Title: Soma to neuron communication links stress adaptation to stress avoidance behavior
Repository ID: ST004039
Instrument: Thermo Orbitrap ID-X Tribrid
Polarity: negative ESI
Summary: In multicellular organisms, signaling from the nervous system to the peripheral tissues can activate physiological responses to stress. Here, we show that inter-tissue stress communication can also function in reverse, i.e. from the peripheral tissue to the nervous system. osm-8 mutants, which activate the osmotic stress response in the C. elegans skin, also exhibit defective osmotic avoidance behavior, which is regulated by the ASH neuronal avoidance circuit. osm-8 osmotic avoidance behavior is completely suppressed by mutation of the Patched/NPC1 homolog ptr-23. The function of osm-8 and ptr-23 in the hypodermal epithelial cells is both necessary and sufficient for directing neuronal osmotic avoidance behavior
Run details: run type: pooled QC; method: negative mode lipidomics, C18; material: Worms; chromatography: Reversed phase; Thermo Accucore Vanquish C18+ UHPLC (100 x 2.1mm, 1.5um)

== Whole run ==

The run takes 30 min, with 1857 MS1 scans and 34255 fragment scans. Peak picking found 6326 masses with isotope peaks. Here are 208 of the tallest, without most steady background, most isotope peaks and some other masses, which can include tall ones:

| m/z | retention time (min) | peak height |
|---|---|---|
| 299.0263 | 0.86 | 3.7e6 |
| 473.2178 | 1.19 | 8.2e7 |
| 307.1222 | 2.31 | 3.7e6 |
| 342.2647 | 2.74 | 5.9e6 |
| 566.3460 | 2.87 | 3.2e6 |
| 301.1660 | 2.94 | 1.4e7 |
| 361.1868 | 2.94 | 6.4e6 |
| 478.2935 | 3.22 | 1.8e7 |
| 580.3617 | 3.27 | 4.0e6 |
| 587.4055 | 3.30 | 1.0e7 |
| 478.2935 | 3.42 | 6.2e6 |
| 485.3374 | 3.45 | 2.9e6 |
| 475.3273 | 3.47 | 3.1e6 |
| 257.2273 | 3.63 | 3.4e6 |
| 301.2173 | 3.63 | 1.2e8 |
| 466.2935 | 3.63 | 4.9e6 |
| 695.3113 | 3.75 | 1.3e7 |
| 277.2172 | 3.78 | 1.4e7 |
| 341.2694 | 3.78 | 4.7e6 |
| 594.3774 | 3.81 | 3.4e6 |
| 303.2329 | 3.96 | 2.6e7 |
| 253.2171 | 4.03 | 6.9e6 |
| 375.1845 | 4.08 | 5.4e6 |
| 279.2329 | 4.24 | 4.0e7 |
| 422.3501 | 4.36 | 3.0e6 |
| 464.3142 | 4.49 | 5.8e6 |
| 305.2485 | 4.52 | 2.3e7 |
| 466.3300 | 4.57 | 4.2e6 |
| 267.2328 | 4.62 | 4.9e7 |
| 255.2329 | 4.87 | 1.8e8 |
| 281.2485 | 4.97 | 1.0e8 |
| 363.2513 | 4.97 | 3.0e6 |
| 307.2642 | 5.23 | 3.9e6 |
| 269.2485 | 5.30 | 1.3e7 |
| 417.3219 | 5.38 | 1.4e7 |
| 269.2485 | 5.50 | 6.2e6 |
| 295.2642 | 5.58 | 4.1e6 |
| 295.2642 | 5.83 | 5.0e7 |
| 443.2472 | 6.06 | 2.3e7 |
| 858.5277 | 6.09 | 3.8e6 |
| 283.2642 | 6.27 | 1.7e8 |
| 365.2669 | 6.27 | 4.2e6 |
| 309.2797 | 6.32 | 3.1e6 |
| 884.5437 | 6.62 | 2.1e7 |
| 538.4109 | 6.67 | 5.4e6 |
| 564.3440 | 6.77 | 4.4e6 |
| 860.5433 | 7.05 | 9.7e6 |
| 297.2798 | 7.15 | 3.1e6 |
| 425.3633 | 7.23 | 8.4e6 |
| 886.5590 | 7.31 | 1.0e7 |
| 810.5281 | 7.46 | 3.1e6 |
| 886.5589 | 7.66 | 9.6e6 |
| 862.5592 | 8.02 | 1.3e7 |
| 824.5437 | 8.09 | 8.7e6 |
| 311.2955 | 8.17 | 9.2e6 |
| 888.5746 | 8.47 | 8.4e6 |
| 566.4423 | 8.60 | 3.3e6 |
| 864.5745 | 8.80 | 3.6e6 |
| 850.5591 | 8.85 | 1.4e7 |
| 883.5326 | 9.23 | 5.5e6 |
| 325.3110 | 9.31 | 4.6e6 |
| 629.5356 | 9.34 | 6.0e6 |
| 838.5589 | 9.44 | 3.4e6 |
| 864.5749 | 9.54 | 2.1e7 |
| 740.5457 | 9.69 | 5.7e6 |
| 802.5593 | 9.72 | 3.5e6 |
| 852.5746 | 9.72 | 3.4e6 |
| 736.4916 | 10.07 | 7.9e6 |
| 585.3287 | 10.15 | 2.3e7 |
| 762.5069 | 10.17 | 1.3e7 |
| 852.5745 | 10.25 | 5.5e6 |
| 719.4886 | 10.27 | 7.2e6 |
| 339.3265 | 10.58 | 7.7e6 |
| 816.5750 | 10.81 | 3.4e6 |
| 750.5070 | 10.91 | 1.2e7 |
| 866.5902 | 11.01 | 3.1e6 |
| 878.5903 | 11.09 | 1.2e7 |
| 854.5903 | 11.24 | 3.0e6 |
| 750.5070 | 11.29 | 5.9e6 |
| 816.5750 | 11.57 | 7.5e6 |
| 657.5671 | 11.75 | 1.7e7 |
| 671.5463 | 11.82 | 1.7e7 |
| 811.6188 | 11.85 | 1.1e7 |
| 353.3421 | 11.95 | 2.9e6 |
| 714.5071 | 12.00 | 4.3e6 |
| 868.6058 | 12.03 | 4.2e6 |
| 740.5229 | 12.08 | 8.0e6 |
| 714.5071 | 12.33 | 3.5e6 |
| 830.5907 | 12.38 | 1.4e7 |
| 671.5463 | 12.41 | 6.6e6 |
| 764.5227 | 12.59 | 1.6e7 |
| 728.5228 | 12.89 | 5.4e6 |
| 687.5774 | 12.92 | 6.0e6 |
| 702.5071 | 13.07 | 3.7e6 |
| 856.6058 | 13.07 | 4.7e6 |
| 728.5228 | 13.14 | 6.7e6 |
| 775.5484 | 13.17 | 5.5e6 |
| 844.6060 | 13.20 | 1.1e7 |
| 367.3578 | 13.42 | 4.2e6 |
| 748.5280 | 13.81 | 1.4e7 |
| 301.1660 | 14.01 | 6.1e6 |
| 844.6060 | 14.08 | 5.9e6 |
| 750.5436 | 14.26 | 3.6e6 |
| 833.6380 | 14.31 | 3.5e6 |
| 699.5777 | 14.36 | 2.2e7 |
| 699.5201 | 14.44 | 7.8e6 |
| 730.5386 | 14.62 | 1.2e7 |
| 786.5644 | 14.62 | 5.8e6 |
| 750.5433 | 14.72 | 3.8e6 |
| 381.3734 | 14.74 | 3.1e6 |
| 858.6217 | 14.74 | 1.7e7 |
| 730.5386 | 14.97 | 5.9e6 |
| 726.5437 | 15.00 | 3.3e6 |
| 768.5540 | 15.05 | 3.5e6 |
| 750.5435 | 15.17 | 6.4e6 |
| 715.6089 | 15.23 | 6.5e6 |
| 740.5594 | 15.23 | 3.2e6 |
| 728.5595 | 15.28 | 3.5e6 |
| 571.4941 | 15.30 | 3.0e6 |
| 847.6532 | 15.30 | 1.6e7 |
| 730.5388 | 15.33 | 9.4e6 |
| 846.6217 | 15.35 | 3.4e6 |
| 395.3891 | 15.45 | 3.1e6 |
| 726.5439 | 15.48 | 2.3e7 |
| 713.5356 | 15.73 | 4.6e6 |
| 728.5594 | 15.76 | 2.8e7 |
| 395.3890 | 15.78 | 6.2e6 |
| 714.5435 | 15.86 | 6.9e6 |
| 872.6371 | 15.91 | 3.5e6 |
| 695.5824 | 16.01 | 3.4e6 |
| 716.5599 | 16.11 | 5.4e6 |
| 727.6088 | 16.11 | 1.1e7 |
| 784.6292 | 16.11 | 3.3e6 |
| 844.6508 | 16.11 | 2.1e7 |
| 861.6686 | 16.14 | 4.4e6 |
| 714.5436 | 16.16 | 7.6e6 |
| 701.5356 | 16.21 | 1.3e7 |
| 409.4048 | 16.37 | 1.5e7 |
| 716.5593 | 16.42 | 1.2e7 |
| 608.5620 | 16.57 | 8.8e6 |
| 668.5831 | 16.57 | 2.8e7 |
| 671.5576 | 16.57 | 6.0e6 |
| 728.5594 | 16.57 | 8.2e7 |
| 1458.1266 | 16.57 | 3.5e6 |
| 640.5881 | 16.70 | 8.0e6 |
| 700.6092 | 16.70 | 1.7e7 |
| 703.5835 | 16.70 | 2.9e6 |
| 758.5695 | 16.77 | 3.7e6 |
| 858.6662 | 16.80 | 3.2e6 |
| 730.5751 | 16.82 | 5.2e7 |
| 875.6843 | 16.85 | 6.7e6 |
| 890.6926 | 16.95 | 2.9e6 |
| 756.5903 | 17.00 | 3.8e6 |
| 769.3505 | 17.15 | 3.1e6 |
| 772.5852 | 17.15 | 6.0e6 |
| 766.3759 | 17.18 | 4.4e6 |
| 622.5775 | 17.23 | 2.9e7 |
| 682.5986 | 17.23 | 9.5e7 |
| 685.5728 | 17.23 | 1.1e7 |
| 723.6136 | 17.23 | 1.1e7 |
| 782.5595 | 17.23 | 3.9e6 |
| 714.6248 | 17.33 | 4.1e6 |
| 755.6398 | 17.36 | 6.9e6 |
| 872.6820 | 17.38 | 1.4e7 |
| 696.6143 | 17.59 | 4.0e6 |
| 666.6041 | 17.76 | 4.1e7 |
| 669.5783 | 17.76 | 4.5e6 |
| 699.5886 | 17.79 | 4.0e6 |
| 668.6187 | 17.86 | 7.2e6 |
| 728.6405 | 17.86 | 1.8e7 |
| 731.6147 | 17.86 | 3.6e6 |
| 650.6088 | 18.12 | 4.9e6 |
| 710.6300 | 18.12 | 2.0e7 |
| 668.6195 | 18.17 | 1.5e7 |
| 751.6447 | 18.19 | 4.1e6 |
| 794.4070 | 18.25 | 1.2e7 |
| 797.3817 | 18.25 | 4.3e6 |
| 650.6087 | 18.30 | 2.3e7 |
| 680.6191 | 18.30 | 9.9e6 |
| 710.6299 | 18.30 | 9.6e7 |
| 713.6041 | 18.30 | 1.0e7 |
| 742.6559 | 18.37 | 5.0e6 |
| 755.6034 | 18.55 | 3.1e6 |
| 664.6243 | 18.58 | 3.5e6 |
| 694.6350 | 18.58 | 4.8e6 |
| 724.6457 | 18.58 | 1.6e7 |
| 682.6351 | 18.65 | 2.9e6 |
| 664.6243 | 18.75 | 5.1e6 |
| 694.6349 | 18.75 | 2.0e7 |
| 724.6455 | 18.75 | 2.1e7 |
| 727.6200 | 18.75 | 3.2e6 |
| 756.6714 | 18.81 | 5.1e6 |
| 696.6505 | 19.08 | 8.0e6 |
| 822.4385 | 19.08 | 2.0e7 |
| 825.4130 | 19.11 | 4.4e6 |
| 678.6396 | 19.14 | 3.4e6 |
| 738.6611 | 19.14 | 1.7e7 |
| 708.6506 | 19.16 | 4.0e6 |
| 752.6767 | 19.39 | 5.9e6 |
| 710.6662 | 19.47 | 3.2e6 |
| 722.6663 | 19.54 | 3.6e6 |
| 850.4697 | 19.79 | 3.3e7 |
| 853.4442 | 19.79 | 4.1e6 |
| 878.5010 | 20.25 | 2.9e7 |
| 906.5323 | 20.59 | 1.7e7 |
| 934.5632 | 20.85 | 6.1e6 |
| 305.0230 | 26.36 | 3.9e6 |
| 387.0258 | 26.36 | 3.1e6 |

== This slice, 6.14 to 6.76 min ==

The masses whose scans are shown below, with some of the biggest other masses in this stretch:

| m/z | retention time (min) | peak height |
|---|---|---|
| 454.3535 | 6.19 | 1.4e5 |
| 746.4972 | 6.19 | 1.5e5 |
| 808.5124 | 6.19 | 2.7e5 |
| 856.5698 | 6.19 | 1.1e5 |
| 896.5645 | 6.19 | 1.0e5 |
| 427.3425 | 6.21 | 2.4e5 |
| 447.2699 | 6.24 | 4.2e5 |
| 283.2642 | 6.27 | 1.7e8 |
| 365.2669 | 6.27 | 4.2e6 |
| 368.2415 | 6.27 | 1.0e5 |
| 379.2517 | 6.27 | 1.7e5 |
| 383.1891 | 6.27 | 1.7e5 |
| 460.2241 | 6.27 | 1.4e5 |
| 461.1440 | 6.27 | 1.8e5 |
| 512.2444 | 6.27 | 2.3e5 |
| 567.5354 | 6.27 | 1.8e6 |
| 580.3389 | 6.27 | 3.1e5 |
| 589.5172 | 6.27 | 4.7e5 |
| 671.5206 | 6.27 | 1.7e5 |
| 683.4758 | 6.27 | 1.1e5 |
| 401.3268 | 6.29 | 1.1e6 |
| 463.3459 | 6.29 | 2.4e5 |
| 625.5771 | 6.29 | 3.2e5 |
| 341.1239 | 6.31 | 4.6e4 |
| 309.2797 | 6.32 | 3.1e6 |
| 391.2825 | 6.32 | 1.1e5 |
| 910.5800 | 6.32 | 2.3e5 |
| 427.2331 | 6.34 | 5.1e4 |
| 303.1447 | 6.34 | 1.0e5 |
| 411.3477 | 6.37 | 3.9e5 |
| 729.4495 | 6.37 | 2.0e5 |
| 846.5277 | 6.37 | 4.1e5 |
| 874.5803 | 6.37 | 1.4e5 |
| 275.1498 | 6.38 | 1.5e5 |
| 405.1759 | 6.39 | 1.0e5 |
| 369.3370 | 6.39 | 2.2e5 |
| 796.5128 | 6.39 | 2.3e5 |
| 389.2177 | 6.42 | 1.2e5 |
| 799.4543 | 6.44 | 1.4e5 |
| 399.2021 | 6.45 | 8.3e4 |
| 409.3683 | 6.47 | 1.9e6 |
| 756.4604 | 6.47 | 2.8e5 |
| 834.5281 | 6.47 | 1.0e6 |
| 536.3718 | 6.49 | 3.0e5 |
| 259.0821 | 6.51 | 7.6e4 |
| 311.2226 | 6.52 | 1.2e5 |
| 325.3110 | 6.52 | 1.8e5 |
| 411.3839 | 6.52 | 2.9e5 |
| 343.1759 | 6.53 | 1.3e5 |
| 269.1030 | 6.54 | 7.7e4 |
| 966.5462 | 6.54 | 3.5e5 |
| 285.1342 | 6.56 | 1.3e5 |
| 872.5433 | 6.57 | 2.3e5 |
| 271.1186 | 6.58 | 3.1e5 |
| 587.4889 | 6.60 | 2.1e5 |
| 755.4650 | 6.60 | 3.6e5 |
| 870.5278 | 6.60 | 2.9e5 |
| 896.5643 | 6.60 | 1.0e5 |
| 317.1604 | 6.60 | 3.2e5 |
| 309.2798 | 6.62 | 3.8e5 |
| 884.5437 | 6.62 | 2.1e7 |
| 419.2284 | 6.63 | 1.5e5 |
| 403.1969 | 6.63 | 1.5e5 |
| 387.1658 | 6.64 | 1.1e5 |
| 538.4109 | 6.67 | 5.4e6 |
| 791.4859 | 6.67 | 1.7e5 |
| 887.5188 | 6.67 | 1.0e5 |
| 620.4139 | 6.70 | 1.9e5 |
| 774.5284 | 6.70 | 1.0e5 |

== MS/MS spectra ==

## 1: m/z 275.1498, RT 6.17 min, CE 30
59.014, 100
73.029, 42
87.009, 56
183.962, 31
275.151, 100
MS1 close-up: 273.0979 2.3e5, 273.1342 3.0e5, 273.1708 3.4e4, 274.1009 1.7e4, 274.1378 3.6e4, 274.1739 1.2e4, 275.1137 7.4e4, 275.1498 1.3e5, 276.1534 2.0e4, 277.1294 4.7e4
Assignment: The ion is C13H23O6-. Estimated probability 0.97.

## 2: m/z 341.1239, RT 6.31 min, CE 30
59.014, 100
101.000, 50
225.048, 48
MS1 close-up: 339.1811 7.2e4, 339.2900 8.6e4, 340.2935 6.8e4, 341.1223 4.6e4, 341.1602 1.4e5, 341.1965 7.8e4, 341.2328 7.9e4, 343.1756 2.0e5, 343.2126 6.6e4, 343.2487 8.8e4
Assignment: Tentative composition C16H21O8-. Estimated probability 0.73. The spectrum may be mixed.

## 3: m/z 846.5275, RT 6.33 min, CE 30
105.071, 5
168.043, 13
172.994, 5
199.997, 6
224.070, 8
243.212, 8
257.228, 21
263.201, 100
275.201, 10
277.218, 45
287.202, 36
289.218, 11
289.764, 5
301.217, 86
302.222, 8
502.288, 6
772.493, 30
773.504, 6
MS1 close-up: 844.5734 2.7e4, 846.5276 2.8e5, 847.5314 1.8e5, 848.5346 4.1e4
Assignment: [M+CH3COO]- of PC 37:8, C45H74NO8P (rule-based lipid annotation).

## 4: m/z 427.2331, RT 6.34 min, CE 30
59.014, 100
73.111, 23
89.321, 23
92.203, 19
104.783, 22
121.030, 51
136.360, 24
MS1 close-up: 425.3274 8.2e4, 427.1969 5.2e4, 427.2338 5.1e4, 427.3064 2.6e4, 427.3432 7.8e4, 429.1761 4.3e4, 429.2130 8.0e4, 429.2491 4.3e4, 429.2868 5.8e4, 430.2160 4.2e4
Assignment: Tentative composition C22H35O8-. Another ion of the same compound would help confirm this. Estimated probability 0.73. The spectrum may be mixed.

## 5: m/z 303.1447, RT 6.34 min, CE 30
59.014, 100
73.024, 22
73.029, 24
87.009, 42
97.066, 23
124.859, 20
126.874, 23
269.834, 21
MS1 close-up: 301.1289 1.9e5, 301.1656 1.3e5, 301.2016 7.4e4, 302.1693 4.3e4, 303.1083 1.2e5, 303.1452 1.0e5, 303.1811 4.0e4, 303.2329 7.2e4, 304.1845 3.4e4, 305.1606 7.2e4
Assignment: The ion is C14H23O7-. Estimated probability 0.92.

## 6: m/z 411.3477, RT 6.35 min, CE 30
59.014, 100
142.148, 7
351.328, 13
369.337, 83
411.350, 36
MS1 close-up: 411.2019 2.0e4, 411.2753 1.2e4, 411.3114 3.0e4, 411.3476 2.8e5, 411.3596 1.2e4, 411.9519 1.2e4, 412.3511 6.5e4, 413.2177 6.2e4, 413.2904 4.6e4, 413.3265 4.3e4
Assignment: The ion is C25H47O4-. Estimated probability 1.00.

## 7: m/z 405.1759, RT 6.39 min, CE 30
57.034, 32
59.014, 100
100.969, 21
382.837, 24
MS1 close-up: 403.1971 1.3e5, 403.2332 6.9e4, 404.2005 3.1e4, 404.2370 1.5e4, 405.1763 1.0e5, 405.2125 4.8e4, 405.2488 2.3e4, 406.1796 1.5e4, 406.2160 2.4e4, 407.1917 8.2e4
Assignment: The ion is C18H29O10-. Estimated probability 0.90.

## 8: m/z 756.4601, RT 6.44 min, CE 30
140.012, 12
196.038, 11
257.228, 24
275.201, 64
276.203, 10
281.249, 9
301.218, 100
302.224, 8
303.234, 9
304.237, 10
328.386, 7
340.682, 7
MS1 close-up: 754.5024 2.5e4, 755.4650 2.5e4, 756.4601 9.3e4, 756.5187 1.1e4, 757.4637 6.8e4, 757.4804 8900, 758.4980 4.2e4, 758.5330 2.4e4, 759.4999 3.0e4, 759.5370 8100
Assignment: [M-H]- of PE 18:4_20:5, C43H68NO8P (rule-based lipid annotation).

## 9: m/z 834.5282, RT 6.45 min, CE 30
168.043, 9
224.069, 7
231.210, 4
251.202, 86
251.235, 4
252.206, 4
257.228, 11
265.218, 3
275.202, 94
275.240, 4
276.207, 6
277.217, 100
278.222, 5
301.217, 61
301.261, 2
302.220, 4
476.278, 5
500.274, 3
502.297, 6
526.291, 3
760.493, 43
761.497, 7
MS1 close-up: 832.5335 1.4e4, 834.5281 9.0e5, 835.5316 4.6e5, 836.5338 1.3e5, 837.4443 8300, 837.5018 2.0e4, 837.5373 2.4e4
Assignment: Lipid: PC 36:7 (C44H74NO8P, [M+CH3COO]-).

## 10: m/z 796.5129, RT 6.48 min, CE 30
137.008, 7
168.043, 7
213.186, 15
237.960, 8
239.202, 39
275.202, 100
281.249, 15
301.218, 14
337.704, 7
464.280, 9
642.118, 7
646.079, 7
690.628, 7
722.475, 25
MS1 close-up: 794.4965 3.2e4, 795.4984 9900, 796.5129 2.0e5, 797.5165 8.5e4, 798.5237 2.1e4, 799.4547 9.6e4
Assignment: phosphatidylcholine; PC 33:5; C41H72NO8P; [M+CH3COO]-.

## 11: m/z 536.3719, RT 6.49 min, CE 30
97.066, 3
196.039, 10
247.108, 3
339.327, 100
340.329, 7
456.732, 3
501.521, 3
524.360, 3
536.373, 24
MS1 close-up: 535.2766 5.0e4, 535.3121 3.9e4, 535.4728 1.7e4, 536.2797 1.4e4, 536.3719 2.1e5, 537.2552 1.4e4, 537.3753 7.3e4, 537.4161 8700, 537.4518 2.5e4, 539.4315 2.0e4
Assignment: LPE 22:0, C27H56NO7P, [M-H]-; lysophosphatidylethanolamine by its class-specific fragments.

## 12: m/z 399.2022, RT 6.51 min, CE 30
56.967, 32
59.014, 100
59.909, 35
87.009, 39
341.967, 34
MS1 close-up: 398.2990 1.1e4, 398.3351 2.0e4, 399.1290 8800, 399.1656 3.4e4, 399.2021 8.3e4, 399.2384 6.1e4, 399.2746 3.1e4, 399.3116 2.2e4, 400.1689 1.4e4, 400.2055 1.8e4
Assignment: The ion is C20H31O8-. Estimated probability 0.90.

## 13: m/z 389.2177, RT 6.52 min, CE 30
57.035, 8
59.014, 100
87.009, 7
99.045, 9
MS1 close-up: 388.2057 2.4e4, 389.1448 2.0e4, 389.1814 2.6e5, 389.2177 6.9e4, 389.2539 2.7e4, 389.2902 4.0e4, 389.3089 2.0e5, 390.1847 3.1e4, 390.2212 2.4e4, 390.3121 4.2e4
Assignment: The ion is C19H33O8-. Estimated probability 0.95.

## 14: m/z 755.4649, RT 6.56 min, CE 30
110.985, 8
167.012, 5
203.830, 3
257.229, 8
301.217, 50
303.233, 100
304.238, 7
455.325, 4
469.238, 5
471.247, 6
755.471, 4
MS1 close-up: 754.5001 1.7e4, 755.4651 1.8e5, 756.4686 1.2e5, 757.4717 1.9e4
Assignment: Ion C44H68O8P-, likely [M-H]- of C44H69O8P; structure open. Estimated probability 1.00.
Possible structures for C44H69O8P [M-H]- (probability):
- CCC=CCC=CCC=CCC=CCC=CCCCC(=O)OC(COC(=O)CCCC=CCC=CCC=CCC=CCCCCC)COP(=O)(O)OC (in silico) 15%
- not listed 85%

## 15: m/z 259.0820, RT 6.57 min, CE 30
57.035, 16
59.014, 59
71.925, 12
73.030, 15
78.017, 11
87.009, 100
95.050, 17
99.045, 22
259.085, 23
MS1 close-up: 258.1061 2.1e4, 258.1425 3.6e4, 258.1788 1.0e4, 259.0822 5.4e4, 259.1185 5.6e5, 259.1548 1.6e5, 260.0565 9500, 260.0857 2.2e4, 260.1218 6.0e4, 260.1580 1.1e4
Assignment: No confident match or formula. The spectrum may be mixed.

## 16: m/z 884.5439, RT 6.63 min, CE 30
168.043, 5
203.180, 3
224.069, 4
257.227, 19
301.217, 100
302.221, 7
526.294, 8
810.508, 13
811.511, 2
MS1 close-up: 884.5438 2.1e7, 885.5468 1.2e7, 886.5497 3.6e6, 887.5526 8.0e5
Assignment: phosphatidylcholine; PC 20:5_20:5; C48H76NO8P; [M+CH3COO]-.

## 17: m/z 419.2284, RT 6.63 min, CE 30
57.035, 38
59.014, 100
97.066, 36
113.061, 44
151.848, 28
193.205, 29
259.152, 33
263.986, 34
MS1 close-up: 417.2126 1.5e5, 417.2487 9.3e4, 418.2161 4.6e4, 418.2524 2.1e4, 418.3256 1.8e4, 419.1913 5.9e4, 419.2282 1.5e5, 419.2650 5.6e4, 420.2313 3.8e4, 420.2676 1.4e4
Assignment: The ion is C20H35O9-. Estimated probability 0.94.

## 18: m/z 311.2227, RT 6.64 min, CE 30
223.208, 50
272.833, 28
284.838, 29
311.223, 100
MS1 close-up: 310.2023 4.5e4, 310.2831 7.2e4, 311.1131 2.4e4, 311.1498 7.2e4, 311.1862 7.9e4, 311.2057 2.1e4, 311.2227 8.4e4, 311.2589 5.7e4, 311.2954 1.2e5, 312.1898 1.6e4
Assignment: The ion is C18H31O4-. This scan alone may not settle the call. The spectrum may be mixed.

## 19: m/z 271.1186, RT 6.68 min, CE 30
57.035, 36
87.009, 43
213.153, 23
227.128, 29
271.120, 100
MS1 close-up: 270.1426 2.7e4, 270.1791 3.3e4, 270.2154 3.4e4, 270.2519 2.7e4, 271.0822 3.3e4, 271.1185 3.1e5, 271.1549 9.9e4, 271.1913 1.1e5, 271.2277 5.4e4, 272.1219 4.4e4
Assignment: The ion is C13H19O6-. Estimated probability 0.92.

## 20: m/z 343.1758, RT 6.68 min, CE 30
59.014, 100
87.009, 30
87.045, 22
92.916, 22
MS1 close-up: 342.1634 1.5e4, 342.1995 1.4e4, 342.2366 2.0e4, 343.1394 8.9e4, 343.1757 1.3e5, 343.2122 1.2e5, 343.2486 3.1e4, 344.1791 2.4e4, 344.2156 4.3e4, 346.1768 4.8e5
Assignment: The ion is C17H27O7-. Estimated probability 0.99.

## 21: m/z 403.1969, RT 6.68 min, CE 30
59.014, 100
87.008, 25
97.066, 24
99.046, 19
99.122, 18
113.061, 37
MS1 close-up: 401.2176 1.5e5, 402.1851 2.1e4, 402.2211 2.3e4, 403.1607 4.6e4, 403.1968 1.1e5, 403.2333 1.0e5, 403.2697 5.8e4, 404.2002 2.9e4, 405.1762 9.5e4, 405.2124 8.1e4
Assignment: The ion is C19H31O9-. Estimated probability 0.99.

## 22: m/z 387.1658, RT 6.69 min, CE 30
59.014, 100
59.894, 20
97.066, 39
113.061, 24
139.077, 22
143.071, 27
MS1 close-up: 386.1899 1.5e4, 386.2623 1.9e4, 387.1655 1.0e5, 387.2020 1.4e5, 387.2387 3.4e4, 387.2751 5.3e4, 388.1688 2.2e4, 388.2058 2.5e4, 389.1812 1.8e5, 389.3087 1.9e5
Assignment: The ion is C18H27O9-. Estimated probability 0.98.

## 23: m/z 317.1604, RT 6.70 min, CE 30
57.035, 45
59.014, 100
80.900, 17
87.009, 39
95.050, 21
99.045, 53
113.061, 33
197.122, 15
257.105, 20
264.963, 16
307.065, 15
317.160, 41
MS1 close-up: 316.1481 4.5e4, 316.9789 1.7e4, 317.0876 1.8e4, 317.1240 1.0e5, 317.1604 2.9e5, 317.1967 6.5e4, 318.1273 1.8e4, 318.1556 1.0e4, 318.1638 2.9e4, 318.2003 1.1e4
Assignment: The ion is C15H25O7-. Estimated probability 0.92.

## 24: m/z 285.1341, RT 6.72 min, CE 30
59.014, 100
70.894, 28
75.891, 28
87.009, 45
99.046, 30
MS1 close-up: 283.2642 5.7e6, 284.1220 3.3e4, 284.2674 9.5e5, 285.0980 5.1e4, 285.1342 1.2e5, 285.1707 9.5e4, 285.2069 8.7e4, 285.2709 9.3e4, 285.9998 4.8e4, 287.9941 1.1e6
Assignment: The ion is C14H21O6-. Estimated probability 0.93.

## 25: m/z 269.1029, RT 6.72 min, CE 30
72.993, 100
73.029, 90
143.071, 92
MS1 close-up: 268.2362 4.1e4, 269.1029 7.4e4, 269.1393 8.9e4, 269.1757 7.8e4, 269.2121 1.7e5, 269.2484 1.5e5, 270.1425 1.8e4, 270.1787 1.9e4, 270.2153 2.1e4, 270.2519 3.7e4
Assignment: The ion is C13H17O6-. Estimated probability 0.98.

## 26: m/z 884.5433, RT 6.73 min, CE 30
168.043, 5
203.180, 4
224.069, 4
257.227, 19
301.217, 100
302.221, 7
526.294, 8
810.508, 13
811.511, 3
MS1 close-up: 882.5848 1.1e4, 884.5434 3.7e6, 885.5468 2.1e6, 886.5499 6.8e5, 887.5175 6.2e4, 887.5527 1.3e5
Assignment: [M+CH3COO]- of PC 20:5_20:5, C48H76NO8P (rule-based lipid annotation). Chain lengths come from the fragments; sn-positions and double-bond positions are open.

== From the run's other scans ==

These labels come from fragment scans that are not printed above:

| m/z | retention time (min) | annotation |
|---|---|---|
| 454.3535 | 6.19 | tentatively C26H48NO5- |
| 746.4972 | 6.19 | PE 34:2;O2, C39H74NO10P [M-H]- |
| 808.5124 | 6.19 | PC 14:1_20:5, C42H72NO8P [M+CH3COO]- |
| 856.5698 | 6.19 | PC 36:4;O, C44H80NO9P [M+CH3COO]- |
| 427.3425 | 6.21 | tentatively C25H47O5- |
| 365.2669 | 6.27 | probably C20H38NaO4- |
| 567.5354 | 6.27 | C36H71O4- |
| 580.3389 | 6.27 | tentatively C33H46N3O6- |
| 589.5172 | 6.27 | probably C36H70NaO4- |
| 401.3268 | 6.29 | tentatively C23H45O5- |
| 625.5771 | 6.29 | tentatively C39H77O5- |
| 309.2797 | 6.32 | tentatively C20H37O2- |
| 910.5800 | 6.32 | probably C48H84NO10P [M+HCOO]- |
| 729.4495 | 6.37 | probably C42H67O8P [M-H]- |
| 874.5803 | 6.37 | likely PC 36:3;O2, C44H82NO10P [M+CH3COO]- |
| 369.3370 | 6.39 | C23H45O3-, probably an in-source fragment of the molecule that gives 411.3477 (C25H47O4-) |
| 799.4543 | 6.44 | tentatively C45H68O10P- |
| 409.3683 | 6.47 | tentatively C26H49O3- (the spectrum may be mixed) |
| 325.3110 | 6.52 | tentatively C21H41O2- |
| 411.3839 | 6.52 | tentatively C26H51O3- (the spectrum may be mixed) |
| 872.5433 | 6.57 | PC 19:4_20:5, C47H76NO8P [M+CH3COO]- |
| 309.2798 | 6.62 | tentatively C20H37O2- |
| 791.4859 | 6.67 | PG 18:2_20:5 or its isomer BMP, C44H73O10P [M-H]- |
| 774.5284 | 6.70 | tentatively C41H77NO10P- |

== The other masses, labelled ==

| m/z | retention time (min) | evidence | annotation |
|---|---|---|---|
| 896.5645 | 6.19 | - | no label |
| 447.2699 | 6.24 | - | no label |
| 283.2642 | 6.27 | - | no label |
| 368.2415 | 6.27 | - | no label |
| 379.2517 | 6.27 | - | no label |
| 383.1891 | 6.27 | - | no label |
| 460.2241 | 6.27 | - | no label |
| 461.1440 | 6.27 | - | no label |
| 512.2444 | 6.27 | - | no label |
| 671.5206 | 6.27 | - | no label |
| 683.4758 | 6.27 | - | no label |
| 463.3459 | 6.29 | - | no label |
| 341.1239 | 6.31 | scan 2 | tentatively C16H21O8- (the spectrum may be mixed) |
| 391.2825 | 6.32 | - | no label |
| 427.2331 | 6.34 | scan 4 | tentatively C22H35O8- (the spectrum may be mixed) |
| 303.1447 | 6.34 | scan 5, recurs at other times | C14H23O7- (perhaps background, or a peak's tail) |
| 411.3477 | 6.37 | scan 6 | C25H47O4- |
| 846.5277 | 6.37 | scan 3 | PC 37:8, C45H74NO8P [M+CH3COO]- |
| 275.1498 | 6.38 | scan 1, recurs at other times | C13H23O6- (perhaps background, or a peak's tail) |
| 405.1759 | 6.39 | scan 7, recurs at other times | C18H29O10- (perhaps background, or a peak's tail) |
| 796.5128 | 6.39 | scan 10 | PC 33:5, C41H72NO8P [M+CH3COO]- |
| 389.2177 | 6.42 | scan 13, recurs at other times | C19H33O8- (perhaps background, or a peak's tail) |
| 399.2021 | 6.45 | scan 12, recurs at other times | C20H31O8- (perhaps background, or a peak's tail) |
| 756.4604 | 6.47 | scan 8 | PE 18:4_20:5, C43H68NO8P [M-H]- |
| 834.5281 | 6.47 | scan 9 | PC 36:7, C44H74NO8P [M+CH3COO]- |
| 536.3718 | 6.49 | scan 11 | LPE 22:0, C27H56NO7P [M-H]- |
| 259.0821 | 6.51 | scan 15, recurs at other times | no label (perhaps background, or a peak's tail) |
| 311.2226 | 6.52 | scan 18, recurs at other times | probably C18H31O4- (the spectrum may be mixed) (perhaps background, or a peak's tail) |
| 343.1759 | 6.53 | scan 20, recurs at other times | C17H27O7- (perhaps background, or a peak's tail) |
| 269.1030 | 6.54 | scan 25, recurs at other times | C13H17O6- (perhaps background, or a peak's tail) |
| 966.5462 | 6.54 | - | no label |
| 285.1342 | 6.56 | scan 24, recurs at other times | C14H21O6- (perhaps background, or a peak's tail) |
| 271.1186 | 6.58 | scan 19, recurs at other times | C13H19O6- (perhaps background, or a peak's tail) |
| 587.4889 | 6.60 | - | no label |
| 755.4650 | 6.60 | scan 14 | probably C44H69O8P [M-H]- |
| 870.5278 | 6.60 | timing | probably [M+HCOO]- of the molecule that gives 884.5437 (PC 20:5_20:5) |
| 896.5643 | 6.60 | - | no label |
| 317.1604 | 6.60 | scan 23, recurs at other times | C15H25O7- (perhaps background, or a peak's tail) |
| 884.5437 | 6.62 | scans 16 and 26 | PC 20:5_20:5, C48H76NO8P [M+CH3COO]- |
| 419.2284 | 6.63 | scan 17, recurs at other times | C20H35O9- (perhaps background, or a peak's tail) |
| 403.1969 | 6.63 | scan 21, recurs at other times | C19H31O9- (perhaps background, or a peak's tail) |
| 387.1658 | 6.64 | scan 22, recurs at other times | C18H27O9- (perhaps background, or a peak's tail) |
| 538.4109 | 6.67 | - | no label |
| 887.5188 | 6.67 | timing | probably [M+NO3]- of the molecule that gives 884.5437 (PC 20:5_20:5) |
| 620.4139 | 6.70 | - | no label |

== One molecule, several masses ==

- At 6.62 min, 3 masses probably come from one molecule, PC 20:5_20:5 (C48H76NO8P): 884.5437 [M+CH3COO]-, 870.5278 [M+HCOO]- and 887.5188 [M+NO3]-.